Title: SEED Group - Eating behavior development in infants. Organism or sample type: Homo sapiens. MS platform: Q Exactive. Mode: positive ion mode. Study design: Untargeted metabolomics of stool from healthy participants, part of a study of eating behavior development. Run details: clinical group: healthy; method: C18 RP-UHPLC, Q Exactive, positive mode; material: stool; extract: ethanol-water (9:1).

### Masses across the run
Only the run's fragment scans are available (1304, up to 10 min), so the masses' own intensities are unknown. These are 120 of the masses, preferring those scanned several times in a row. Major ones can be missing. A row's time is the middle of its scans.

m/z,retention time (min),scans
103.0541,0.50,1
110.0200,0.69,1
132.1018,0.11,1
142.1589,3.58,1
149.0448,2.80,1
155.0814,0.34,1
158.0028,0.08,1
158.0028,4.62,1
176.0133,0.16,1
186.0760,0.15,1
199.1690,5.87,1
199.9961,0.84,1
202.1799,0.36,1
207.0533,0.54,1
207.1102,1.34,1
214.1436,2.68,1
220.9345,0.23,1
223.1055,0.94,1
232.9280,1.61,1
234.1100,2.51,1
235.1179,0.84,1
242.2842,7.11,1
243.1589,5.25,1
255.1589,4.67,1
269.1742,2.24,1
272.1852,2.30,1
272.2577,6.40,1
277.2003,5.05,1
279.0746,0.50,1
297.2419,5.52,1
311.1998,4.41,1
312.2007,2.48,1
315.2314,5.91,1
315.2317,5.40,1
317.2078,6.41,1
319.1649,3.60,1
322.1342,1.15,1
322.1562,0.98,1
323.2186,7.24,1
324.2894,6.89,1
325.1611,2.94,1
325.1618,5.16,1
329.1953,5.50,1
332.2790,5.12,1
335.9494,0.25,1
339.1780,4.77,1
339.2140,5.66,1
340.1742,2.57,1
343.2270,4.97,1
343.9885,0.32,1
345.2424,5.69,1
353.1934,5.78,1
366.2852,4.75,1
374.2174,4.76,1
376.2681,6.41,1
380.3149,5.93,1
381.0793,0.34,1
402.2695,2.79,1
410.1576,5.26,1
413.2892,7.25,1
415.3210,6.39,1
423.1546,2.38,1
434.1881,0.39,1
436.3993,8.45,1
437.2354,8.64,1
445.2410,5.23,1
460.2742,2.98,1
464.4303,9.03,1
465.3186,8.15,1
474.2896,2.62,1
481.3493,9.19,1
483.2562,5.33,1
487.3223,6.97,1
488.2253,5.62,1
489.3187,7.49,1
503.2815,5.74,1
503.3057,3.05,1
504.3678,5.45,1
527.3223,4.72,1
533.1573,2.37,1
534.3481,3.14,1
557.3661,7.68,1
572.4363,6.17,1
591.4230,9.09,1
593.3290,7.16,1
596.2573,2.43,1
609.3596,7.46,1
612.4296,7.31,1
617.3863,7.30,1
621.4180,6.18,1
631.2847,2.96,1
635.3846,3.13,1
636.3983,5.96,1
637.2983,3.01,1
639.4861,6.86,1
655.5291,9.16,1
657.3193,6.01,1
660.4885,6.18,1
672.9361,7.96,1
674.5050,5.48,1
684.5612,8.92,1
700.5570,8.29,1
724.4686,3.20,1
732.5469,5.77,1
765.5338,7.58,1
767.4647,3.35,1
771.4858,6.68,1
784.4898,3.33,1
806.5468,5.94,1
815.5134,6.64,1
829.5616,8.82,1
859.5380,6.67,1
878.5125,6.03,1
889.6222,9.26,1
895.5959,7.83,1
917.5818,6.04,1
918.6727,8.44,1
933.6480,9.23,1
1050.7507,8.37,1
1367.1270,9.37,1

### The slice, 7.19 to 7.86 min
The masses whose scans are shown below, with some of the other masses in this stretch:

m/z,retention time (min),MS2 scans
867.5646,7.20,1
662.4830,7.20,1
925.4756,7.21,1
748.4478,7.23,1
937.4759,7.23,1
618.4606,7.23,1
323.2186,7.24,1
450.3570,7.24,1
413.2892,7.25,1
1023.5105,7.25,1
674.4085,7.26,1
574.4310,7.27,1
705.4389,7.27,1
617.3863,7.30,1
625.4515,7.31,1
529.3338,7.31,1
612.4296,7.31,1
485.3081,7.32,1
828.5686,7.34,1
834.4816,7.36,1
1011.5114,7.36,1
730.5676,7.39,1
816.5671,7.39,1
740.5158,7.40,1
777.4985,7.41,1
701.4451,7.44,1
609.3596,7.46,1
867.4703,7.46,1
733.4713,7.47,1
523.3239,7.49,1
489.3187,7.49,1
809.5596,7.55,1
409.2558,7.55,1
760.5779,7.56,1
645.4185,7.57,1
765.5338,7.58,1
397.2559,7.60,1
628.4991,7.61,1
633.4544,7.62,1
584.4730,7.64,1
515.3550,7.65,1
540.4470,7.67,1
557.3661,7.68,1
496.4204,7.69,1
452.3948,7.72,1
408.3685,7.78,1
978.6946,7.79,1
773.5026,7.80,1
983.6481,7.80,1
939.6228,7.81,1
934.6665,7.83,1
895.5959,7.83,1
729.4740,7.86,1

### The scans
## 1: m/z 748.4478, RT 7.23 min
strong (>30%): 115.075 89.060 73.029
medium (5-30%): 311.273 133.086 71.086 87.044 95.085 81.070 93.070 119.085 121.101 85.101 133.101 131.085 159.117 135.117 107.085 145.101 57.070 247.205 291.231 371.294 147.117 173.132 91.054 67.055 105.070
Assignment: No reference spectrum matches. Ranked ion formulas (unconfirmed): C37H66NO14+, score 0.54. The first would be C37H62O14 as [M+NH4]+. Under C37H66NO14+: assigned product ions: 371.294 C25H39O2+, 311.273 C23H35+, 291.231 C19H31O2+, 247.205 C17H27O+, 173.132 C13H17+, 159.117 C12H15+, 147.117 C11H15+, 145.101 C11H13+, 135.117 C10H15+, 131.085 C10H11+, 121.101 C9H13+, 119.085 C9H11+, 115.075 C6H11O2+, 107.085 C8H11+, 105.070 C8H9+, 95.085 C7H11+, 93.070 C7H9+, 91.054 C7H7+, 89.060 C4H9O2+, 87.044 C4H7O2+, 85.101 C6H13+, 81.070 C6H9+, 73.029 C3H5O2+, 71.086 C5H11+, 67.055 C5H7+, 57.070 C4H9+.

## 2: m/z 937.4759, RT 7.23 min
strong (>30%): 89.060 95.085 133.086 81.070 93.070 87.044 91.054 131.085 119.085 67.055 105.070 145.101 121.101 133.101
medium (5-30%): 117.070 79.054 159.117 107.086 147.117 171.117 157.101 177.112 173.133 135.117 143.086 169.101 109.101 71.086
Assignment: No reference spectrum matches. No confident formula. Fragments with one fitting formula: 173.133 C13H17+, 171.117 C13H15+, 169.101 C13H13+, 159.117 C12H15+, 157.101 C12H13+, 147.117 C11H15+, 145.101 C11H13+, 143.086 C11H11+, 135.117 C10H15+, 131.085 C10H11+, 121.101 C9H13+, 119.085 C9H11+, 117.070 C9H9+, 109.101 C8H13+, 107.086 C8H11+, 105.070 C8H9+, 95.085 C7H11+, 93.070 C7H9+, 91.054 C7H7+, 89.060 C4H9O2+, 87.044 C4H7O2+, 81.070 C6H9+, 79.054 C6H7+, 71.086 C5H11+, 67.055 C5H7+.

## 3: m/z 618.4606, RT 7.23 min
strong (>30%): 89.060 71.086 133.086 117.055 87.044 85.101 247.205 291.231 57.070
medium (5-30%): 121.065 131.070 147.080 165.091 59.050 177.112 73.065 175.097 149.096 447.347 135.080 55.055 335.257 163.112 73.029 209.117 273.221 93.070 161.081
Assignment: Tentative composition C33H64NO9+. (p = 0.60).
Fragment ions:
335.257 = C21H35O3+
291.231 = C19H31O2+
273.221 = C19H29O+
247.205 = C17H27O+
209.117 = C12H17O3+
175.097 = C8H15O4+
165.091 = C10H13O2+
163.112 = C11H15O+
161.081 = C7H13O4+
149.096 = C10H13O+
147.080 = C10H11O+
135.080 = C9H11O+
131.070 = C6H11O3+
121.065 = C8H9O+
117.055 = C5H9O3+
93.070 = C7H9+
87.044 = C4H7O2+
85.101 = C6H13+
73.065 = C4H9O+
73.029 = C3H5O2+
71.086 = C5H11+
59.050 = C3H7O+
57.070 = C4H9+
55.055 = C4H7+

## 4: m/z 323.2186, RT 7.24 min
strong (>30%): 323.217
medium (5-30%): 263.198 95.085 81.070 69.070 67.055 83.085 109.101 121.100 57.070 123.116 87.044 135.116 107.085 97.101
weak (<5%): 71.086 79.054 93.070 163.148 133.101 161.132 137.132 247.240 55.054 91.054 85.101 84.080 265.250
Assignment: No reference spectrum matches. No confident formula. Mass differences fit C2H4O2 to 263.198. Fragments with one fitting formula: 137.132 C10H17+, 123.116 C9H15+, 121.100 C9H13+, 109.101 C8H13+, 107.085 C8H11+, 97.101 C7H13+, 95.085 C7H11+, 93.070 C7H9+, 91.054 C7H7+, 87.044 C4H7O2+, 85.101 C6H13+, 84.080 C5H10N+, 83.085 C6H11+, 81.070 C6H9+, 79.054 C6H7+, 71.086 C5H11+, 69.070 C5H9+, 67.055 C5H7+, 57.070 C4H9+, 55.054 C4H7+.

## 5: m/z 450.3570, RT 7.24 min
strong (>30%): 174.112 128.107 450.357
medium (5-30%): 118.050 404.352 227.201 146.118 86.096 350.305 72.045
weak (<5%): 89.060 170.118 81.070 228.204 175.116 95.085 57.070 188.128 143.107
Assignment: Tentative composition C27H48NO4+. (p = 0.60).
Fragment ions:
450.357 = precursor
404.352 = C26H46NO2+ loss of CH2O2
350.305 = C22H40NO2+
227.201 = C14H27O2+
174.112 = C8H16NO3+
170.118 = C9H16NO2+
146.118 = C7H16NO2+
128.107 = C7H14NO+
118.050 = C4H8NO3+
86.096 = C5H12N+
72.045 = C3H6NO+

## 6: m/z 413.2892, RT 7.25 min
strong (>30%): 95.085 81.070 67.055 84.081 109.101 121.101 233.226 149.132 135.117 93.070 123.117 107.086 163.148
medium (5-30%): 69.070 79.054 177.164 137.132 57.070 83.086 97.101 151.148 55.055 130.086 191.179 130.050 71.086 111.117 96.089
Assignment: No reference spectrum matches. No confident formula. Mass differences fit C6H12O6 to 233.226. Fragments with one fitting formula: 163.148 C12H19+, 151.148 C11H19+, 149.132 C11H17+, 137.132 C10H17+, 135.117 C10H15+, 130.050 C5H8NO3+, 123.117 C9H15+, 121.101 C9H13+, 111.117 C8H15+, 109.101 C8H13+, 107.086 C8H11+, 97.101 C7H13+, 95.085 C7H11+, 93.070 C7H9+, 84.081 C5H10N+, 83.086 C6H11+, 81.070 C6H9+, 79.054 C6H7+, 71.086 C5H11+, 69.070 C5H9+, 67.055 C5H7+, 57.070 C4H9+, 55.055 C4H7+.

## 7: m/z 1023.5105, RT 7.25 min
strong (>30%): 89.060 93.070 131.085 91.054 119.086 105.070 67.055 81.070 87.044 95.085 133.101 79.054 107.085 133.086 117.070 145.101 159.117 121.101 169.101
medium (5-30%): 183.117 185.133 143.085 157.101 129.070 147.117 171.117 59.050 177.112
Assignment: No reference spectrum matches. No confident formula. Fragments with one fitting formula: 171.117 C13H15+, 169.101 C13H13+, 159.117 C12H15+, 157.101 C12H13+, 147.117 C11H15+, 145.101 C11H13+, 143.085 C11H11+, 131.085 C10H11+, 129.070 C10H9+, 121.101 C9H13+, 119.086 C9H11+, 117.070 C9H9+, 107.085 C8H11+, 105.070 C8H9+, 95.085 C7H11+, 93.070 C7H9+, 91.054 C7H7+, 89.060 C4H9O2+, 87.044 C4H7O2+, 81.070 C6H9+, 79.054 C6H7+, 67.055 C5H7+, 59.050 C3H7O+.

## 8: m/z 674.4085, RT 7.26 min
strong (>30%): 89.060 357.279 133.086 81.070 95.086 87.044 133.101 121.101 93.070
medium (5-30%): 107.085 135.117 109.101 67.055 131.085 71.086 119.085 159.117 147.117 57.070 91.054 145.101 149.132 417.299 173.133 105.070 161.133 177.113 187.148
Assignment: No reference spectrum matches. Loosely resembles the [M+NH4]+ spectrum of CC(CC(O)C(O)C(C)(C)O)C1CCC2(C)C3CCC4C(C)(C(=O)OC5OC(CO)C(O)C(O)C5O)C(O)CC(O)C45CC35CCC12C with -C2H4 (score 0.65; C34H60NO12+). Ranked ion formulas (unconfirmed): C34H60NO12+, score 0.21. Fragments with one fitting formula: 173.133 C13H17+, 161.133 C12H17+, 159.117 C12H15+, 149.132 C11H17+, 147.117 C11H15+, 145.101 C11H13+, 135.117 C10H15+, 131.085 C10H11+, 121.101 C9H13+, 119.085 C9H11+, 109.101 C8H13+, 107.085 C8H11+, 105.070 C8H9+, 95.086 C7H11+, 93.070 C7H9+, 91.054 C7H7+, 89.060 C4H9O2+, 87.044 C4H7O2+, 81.070 C6H9+, 71.086 C5H11+, 67.055 C5H7+, 57.070 C4H9+.

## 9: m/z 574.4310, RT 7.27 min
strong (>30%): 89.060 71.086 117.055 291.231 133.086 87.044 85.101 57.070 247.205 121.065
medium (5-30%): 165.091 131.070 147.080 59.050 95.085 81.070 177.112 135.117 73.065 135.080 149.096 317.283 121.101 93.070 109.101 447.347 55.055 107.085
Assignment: C31H60NO8+; most likely C31H56O8 as [M+NH4]+. No structure assigned. (p = 0.76).
Fragment ions:
447.347 = C28H47O4+
291.231 = C19H31O2+
247.205 = C17H27O+
165.091 = C10H13O2+
149.096 = C10H13O+
147.080 = C10H11O+
135.117 = C10H15+
135.080 = C9H11O+
131.070 = C6H11O3+
121.101 = C9H13+
121.065 = C8H9O+
117.055 = C5H9O3+
109.101 = C8H13+
107.085 = C8H11+
95.085 = C7H11+
93.070 = C7H9+
87.044 = C4H7O2+
85.101 = C6H13+
81.070 = C6H9+
73.065 = C4H9O+
71.086 = C5H11+
59.050 = C3H7O+
57.070 = C4H9+
55.055 = C4H7+
Chance of each structure for C31H56O8 [M+NH4]+:
CCCCCCCCCc1ccc(OCCOCCOCCOCCOCCOCCOCCOCC)cc1, p=11%
CCCCCCCCCCCc1ccc(OCCOCCOCCOCCOCCOCCOCCO)cc1 (in silico), p=5%
not listed, p=84%

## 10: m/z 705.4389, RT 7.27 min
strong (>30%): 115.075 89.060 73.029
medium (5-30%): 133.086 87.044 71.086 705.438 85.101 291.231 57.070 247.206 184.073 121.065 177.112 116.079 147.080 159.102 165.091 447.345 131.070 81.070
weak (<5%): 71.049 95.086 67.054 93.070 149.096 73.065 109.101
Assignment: Tentative composition C34H66NaO13+. (p = 0.81).
Fragment ions:
705.438 = precursor
447.345 = C26H48NaO4+
291.231 = C19H31O2+
247.206 = C17H27O+
177.112 = C8H17O4+
165.091 = C10H13O2+
159.102 = C8H15O3+
149.096 = C10H13O+
147.080 = C10H11O+
131.070 = C6H11O3+
121.065 = C8H9O+
115.075 = C6H11O2+
95.086 = C7H11+
93.070 = C7H9+
89.060 = C4H9O2+
87.044 = C4H7O2+
85.101 = C6H13+
81.070 = C6H9+
73.065 = C4H9O+
73.029 = C3H5O2+
71.086 = C5H11+
71.049 = C4H7O+
67.054 = C5H7+
57.070 = C4H9+
Chance of each structure for C34H66O13 [M+Na]+:
CCCCCCCCCCCCCC(=O)OCCOCCOCCOCCOCCOCCOCCOCCOCCOCC(=O)O (in silico), p=9%
CCCCCCCCCCCC(=O)OCCOCCOCCOCCOCCOCCOCCOCCOCCOCCOC(C)=O, p=5%
CCCCCCCCCC(=O)OCCOCCOCCOCCOCCOCCOCCOCCOCCOCCOC(=O)CCC, p=3%
not listed, p=83%

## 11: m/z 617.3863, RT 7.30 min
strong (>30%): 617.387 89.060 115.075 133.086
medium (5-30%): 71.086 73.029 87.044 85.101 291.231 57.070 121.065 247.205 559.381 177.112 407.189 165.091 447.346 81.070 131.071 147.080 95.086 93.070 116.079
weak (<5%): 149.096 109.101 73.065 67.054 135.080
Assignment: C30H58NaO11+; most likely C30H58O11 as [M+Na]+. No structure assigned. (p = 0.83).
Fragment ions:
617.387 = precursor
559.381 = C28H56NaO9+ loss of C2H2O2
407.189 = C16H32NaO10+
291.231 = C19H31O2+
247.205 = C17H27O+
177.112 = C8H17O4+
165.091 = C10H13O2+
149.096 = C10H13O+
147.080 = C10H11O+
135.080 = C9H11O+
131.071 = C6H11O3+
121.065 = C8H9O+
115.075 = C6H11O2+
109.101 = C8H13+
95.086 = C7H11+
93.070 = C7H9+
89.060 = C4H9O2+
87.044 = C4H7O2+
85.101 = C6H13+
81.070 = C6H9+
73.065 = C4H9O+
73.029 = C3H5O2+
71.086 = C5H11+
67.054 = C5H7+
57.070 = C4H9+
Chance of each structure for C30H58O11 [M+Na]+:
CCCCCCCCCCCCCC(=O)OCCOCCOCCOCCOCCOCCOCCOCC(=O)O (in silico), p=15%
CCCCCCCCCCC=COCCOCCOCCOCCOCCOCCOCCOCCOCC(=O)O (in silico), p=3%
not listed, p=82%

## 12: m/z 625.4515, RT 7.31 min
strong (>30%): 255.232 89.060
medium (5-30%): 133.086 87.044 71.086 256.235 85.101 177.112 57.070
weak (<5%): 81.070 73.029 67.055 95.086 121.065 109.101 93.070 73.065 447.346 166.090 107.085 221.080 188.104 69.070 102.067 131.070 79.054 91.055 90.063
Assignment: Tentatively CCCCCCCCCCCCCC(=O)OCCOCCOCCOCCOCCOCCOCCOCCOCCO or a related isomer (C32H64O11, [M+H]+). (p = 0.67).
Fragment ions:
255.232 = C16H31O2+
177.112 = C8H17O4+
121.065 = C8H9O+
109.101 = C8H13+
95.086 = C7H11+
89.060 = C4H9O2+
87.044 = C4H7O2+
85.101 = C6H13+
81.070 = C6H9+
73.029 = C3H5O2+
71.086 = C5H11+
67.055 = C5H7+
57.070 = C4H9+

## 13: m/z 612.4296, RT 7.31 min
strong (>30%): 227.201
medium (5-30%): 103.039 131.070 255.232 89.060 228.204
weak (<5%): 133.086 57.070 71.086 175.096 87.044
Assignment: Comes out with scan 11, and together they fit one molecule, C30H58O11, as [M+Na]+ there and [M+NH4]+ here. So this ion is probably C30H62NO11+.
Fragment ions:
255.232 = C16H31O2+
227.201 = C14H27O2+
131.070 = C6H11O3+
103.039 = C4H7O3+
89.060 = C4H9O2+
Chance of each structure for C30H58O11 [M+NH4]+:
CCCCCCCCCCCC(=O)OCCOCCOCCOCCOCCOCCOCCOCCOC(C)=O, p=40%
CCCCCCCCCCCC(=O)OCCOCCOCCOCCOCCOCCOCCOCCC(=O)OC, p=3%
not listed, p=57%

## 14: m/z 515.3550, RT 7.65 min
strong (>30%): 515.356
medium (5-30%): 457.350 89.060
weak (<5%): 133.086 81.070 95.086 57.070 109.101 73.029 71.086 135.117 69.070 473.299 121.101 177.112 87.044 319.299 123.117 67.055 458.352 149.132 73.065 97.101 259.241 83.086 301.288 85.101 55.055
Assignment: C26H52NaO8+; most likely C26H52O8 as [M+Na]+. No structure assigned. (p = 0.94).
Fragment ions:
515.356 = precursor
259.241 = C19H31+
177.112 = C8H17O4+
149.132 = C11H17+
135.117 = C10H15+
123.117 = C9H15+
121.101 = C9H13+
109.101 = C8H13+
97.101 = C7H13+
95.086 = C7H11+
89.060 = C4H9O2+
87.044 = C4H7O2+
85.101 = C6H13+
83.086 = C6H11+
81.070 = C6H9+
73.065 = C4H9O+
73.029 = C3H5O2+
71.086 = C5H11+
69.070 = C5H9+
67.055 = C5H7+
57.070 = C4H9+
55.055 = C4H7+

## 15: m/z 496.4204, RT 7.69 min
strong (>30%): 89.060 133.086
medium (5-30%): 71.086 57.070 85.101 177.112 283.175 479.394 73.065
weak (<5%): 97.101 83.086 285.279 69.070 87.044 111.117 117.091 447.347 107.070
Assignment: Tentatively 3,6,9,12,15,18-Hexaoxadotriacontan-1-ol, CCCCCCCCCCCCCCOCCOCCOCCOCCOCCOCCO or a related isomer (C26H54O7, [M+NH4]+). (p = 0.58). Likely class: Organooxygen compounds.
Fragment ions:
479.394 = C26H55O7+ loss of NH3
283.175 = C12H27O7+
97.101 = C7H13+
85.101 = C6H13+
83.086 = C6H11+
73.065 = C4H9O+
71.086 = C5H11+
57.070 = C4H9+

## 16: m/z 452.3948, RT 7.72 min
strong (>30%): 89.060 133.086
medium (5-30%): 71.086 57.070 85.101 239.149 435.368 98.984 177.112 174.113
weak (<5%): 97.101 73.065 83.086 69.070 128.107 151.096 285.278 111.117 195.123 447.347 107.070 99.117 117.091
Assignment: Tentatively CCCCCCCCCCCCCCOCCOCCOCCOCCOCCO or a related isomer (C24H50O6, [M+NH4]+). (p = 0.55). Likely class: Organooxygen compounds.
Fragment ions:
435.368 = C24H51O6+ loss of NH3
239.149 = C10H23O6+
174.113 = C8H16NO3+
97.101 = C7H13+
85.101 = C6H13+
83.086 = C6H11+
73.065 = C4H9O+
71.086 = C5H11+
57.070 = C4H9+

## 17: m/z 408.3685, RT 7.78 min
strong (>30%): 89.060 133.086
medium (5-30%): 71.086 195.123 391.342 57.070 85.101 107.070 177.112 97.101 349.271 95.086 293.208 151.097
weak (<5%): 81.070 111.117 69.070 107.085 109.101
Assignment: Tentatively 2-[2-[2-(2-tetradecoxyethoxy)ethoxy]ethoxy]ethanol, CCCCCCCCCCCCCCOCCOCCOCCOCCO or a related isomer (C22H46O5, [M+NH4]+). (p = 0.68). Likely class: Organooxygen compounds.
Fragment ions:
391.342 = C22H47O5+ loss of NH3
195.123 = C8H19O5+
151.097 = C6H15O4+
107.070 = C4H11O3+
97.101 = C7H13+
95.086 = C7H11+
85.101 = C6H13+
71.086 = C5H11+
57.070 = C4H9+

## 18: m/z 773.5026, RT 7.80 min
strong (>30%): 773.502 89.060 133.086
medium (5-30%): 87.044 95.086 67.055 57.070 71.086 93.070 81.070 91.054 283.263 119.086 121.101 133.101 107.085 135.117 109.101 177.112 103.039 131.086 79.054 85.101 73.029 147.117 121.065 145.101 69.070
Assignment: C39H74NaO13+; most likely C39H74O13 as [M+Na]+. No structure assigned. This ion alone may not settle the call. (p = 0.71).
Fragment ions:
773.502 = precursor
283.263 = C18H35O2+
177.112 = C8H17O4+
147.117 = C11H15+
145.101 = C11H13+
135.117 = C10H15+
131.086 = C10H11+
121.101 = C9H13+
121.065 = C8H9O+
119.086 = C9H11+
109.101 = C8H13+
107.085 = C8H11+
103.039 = C4H7O3+
95.086 = C7H11+
93.070 = C7H9+
91.054 = C7H7+
89.060 = C4H9O2+
87.044 = C4H7O2+
85.101 = C6H13+
81.070 = C6H9+
79.054 = C6H7+
73.029 = C3H5O2+
71.086 = C5H11+
69.070 = C5H9+
67.055 = C5H7+
57.070 = C4H9+

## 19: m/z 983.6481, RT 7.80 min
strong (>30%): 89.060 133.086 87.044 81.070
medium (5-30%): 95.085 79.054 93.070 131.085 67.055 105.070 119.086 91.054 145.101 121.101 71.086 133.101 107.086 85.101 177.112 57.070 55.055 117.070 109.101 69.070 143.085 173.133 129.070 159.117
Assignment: C48H96NaO18+; most likely C48H96O18 as [M+Na]+. No structure assigned. This ion alone may not settle the call. (p = 0.86).
Fragment ions:
177.112 = C8H17O4+
173.133 = C13H17+
159.117 = C12H15+
145.101 = C11H13+
143.085 = C11H11+
131.085 = C10H11+
129.070 = C10H9+
121.101 = C9H13+
119.086 = C9H11+
117.070 = C9H9+
109.101 = C8H13+
107.086 = C8H11+
105.070 = C8H9+
95.085 = C7H11+
93.070 = C7H9+
91.054 = C7H7+
89.060 = C4H9O2+
87.044 = C4H7O2+
85.101 = C6H13+
81.070 = C6H9+
79.054 = C6H7+
71.086 = C5H11+
69.070 = C5H9+
67.055 = C5H7+
57.070 = C4H9+
55.055 = C4H7+

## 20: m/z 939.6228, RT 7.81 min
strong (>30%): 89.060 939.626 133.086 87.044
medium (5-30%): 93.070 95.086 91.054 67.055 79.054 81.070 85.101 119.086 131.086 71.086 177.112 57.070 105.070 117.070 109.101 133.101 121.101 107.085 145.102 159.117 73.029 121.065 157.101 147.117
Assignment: Tentatively CCCCCCCCCCCCCCCC(=O)OCCOCCOCCOCCOCCOCCOCCOCCOCCOCCOCCOCCOCCOCCOCCO or a related isomer (C46H92O17, [M+Na]+). (p = 0.65). Likely class: Fatty Acyls. This ion alone may not settle the call.
Fragment ions:
939.626 = precursor
177.112 = C8H17O4+
159.117 = C12H15+
157.101 = C12H13+
147.117 = C11H15+
145.102 = C11H13+
131.086 = C10H11+
121.101 = C9H13+
121.065 = C8H9O+
119.086 = C9H11+
117.070 = C9H9+
109.101 = C8H13+
107.085 = C8H11+
105.070 = C8H9+
95.086 = C7H11+
93.070 = C7H9+
91.054 = C7H7+
89.060 = C4H9O2+
87.044 = C4H7O2+
85.101 = C6H13+
81.070 = C6H9+
79.054 = C6H7+
73.029 = C3H5O2+
71.086 = C5H11+
67.055 = C5H7+
57.070 = C4H9+

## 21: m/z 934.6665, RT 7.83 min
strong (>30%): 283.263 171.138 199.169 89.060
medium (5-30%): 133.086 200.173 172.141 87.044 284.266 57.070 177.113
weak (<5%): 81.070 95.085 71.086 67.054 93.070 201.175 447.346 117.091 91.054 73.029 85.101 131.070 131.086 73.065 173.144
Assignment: Elutes with scan 20, and together they fit one molecule, C46H92O17, as [M+Na]+ there and [M+NH4]+ here. That would make the ion C46H96NO17+.
Fragment ions:
283.263 = C18H35O2+
199.169 = C12H23O2+
177.113 = C8H17O4+
171.138 = C10H19O2+
95.085 = C7H11+
89.060 = C4H9O2+
87.044 = C4H7O2+
81.070 = C6H9+
57.070 = C4H9+
Chance of each structure for C46H92O17 [M+NH4]+:
CCCCCCCCCCCCCCCC(=O)OCCOCCOCCOCCOCCOCCOCCOCCOCCOCCOCCOCCOCCOCCOCCO, p=43%
not listed, p=57%

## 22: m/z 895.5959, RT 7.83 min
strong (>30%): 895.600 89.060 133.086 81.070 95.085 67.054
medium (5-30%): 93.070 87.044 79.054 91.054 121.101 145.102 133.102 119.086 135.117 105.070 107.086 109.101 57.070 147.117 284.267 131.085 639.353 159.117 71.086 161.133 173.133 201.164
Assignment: Tentatively CCCCCCCCCCCCCCCC(=O)OCCOCCOCCOCCOCCOCCOCCOCCOCCOCCOCCOCCOCCOCCO or a related isomer (C44H88O16, [M+Na]+). This ion alone may not settle the call. (p = 0.55).
Fragment ions:
895.600 = precursor
639.353 = C28H56NaO14+
201.164 = C15H21+
173.133 = C13H17+
161.133 = C12H17+
159.117 = C12H15+
147.117 = C11H15+
145.102 = C11H13+
135.117 = C10H15+
131.085 = C10H11+
121.101 = C9H13+
119.086 = C9H11+
109.101 = C8H13+
107.086 = C8H11+
105.070 = C8H9+
95.085 = C7H11+
93.070 = C7H9+
91.054 = C7H7+
89.060 = C4H9O2+
87.044 = C4H7O2+
81.070 = C6H9+
79.054 = C6H7+
71.086 = C5H11+
67.054 = C5H7+
57.070 = C4H9+

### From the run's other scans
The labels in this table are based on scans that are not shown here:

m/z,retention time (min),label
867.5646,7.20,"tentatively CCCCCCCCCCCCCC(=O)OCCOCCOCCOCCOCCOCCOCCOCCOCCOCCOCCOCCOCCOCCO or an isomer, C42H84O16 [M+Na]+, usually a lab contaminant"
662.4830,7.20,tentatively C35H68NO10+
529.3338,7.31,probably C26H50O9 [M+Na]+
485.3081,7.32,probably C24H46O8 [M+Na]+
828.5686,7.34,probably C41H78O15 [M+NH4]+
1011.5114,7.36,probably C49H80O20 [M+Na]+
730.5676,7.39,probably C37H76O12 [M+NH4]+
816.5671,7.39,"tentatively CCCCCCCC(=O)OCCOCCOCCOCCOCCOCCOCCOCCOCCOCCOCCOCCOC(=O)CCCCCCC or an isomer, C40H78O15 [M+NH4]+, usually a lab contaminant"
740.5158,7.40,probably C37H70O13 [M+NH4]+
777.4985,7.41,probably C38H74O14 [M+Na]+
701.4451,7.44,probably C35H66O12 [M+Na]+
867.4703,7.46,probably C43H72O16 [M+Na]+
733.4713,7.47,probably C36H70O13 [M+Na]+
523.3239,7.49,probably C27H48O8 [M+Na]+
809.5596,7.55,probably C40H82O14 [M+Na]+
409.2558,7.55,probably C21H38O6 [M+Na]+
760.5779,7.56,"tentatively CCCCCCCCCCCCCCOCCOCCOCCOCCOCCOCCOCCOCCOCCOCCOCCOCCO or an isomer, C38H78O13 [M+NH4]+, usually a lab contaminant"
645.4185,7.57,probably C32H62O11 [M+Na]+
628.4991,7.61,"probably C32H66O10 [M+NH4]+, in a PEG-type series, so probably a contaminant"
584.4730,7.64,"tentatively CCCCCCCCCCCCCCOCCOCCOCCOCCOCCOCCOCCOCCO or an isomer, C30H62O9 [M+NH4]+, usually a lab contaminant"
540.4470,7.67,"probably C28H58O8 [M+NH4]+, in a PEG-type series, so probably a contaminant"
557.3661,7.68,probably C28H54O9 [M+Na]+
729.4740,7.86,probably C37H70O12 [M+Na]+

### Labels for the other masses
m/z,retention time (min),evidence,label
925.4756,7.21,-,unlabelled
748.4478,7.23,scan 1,unlabelled
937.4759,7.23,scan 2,unlabelled
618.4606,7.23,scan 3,tentatively C33H64NO9+
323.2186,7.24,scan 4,unlabelled
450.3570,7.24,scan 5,tentatively C27H48NO4+
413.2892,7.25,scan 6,unlabelled
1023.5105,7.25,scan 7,unlabelled
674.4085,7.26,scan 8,unlabelled
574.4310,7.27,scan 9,probably C31H56O8 [M+NH4]+
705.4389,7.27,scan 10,tentatively C34H66NaO13+
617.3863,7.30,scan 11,probably C30H58O11 [M+Na]+
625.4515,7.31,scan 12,"tentatively CCCCCCCCCCCCCC(=O)OCCOCCOCCOCCOCCOCCOCCOCCOCCO or an isomer, C32H64O11 [M+H]+, usually a lab contaminant"
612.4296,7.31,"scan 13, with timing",probably [M+NH4]+ of the molecule that gives 617.3863 (C30H58O11)
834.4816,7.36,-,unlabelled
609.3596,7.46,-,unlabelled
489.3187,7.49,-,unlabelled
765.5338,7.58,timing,"probably [M+Na]+ of the molecule that gives 760.5779 (C38H78O13), usually a lab contaminant"
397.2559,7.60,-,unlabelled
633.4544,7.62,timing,"probably [M+Na]+ of the molecule that gives 628.4991 (C32H66O10), in a PEG-type series, so probably a contaminant"
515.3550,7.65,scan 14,probably C26H52O8 [M+Na]+
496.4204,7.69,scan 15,"tentatively 3,6,9,12,15,18-Hexaoxadotriacontan-1-ol or an isomer, C26H54O7 [M+NH4]+, usually a lab contaminant"
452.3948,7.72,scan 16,"tentatively CCCCCCCCCCCCCCOCCOCCOCCOCCOCCO or an isomer, C24H50O6 [M+NH4]+, usually a lab contaminant"
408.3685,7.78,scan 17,"tentatively 2-[2-[2-(2-tetradecoxyethoxy)ethoxy]ethoxy]ethanol or an isomer, C22H46O5 [M+NH4]+, usually a lab contaminant"
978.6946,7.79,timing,probably [M+NH4]+ of the molecule that gives 983.6481 (C48H96O18)
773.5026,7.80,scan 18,probably C39H74O13 [M+Na]+
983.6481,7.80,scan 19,probably C48H96O18 [M+Na]+
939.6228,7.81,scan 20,"tentatively CCCCCCCCCCCCCCCC(=O)OCCOCCOCCOCCOCCOCCOCCOCCOCCOCCOCCOCCOCCOCCOCCO or an isomer, C46H92O17 [M+Na]+, usually a lab contaminant"
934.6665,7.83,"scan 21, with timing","probably [M+NH4]+ of the molecule that gives 939.6228 (C46H92O17), usually a lab contaminant"
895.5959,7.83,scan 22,"tentatively CCCCCCCCCCCCCCCC(=O)OCCOCCOCCOCCOCCOCCOCCOCCOCCOCCOCCOCCOCCOCCO or an isomer, C44H88O16 [M+Na]+, usually a lab contaminant"

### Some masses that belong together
- At 7.30 min, 2 masses probably come from one molecule, C30H58O11: 617.3863 [M+Na]+ and 612.4296 [M+NH4]+.
- At 7.56 min, 2 masses probably come from one molecule, tentatively CCCCCCCCCCCCCCOCCOCCOCCOCCOCCOCCOCCOCCOCCOCCOCCOCCO or an isomer (C38H78O13), usually a lab contaminant: 760.5779 [M+NH4]+ and 765.5338 [M+Na]+.
- At 7.61 min, 2 masses probably come from one molecule, C32H66O10, in a PEG-type series, so probably a contaminant: 628.4991 [M+NH4]+ and 633.4544 [M+Na]+.
- At 7.80 min, 2 masses probably come from one molecule, C48H96O18: 983.6481 [M+Na]+ and 978.6946 [M+NH4]+.
- At 7.81 min, 2 masses probably come from one molecule, tentatively CCCCCCCCCCCCCCCC(=O)OCCOCCOCCOCCOCCOCCOCCOCCOCCOCCOCCOCCOCCOCCOCCO or an isomer (C46H92O17), usually a lab contaminant: 939.6228 [M+Na]+ and 934.6665 [M+NH4]+.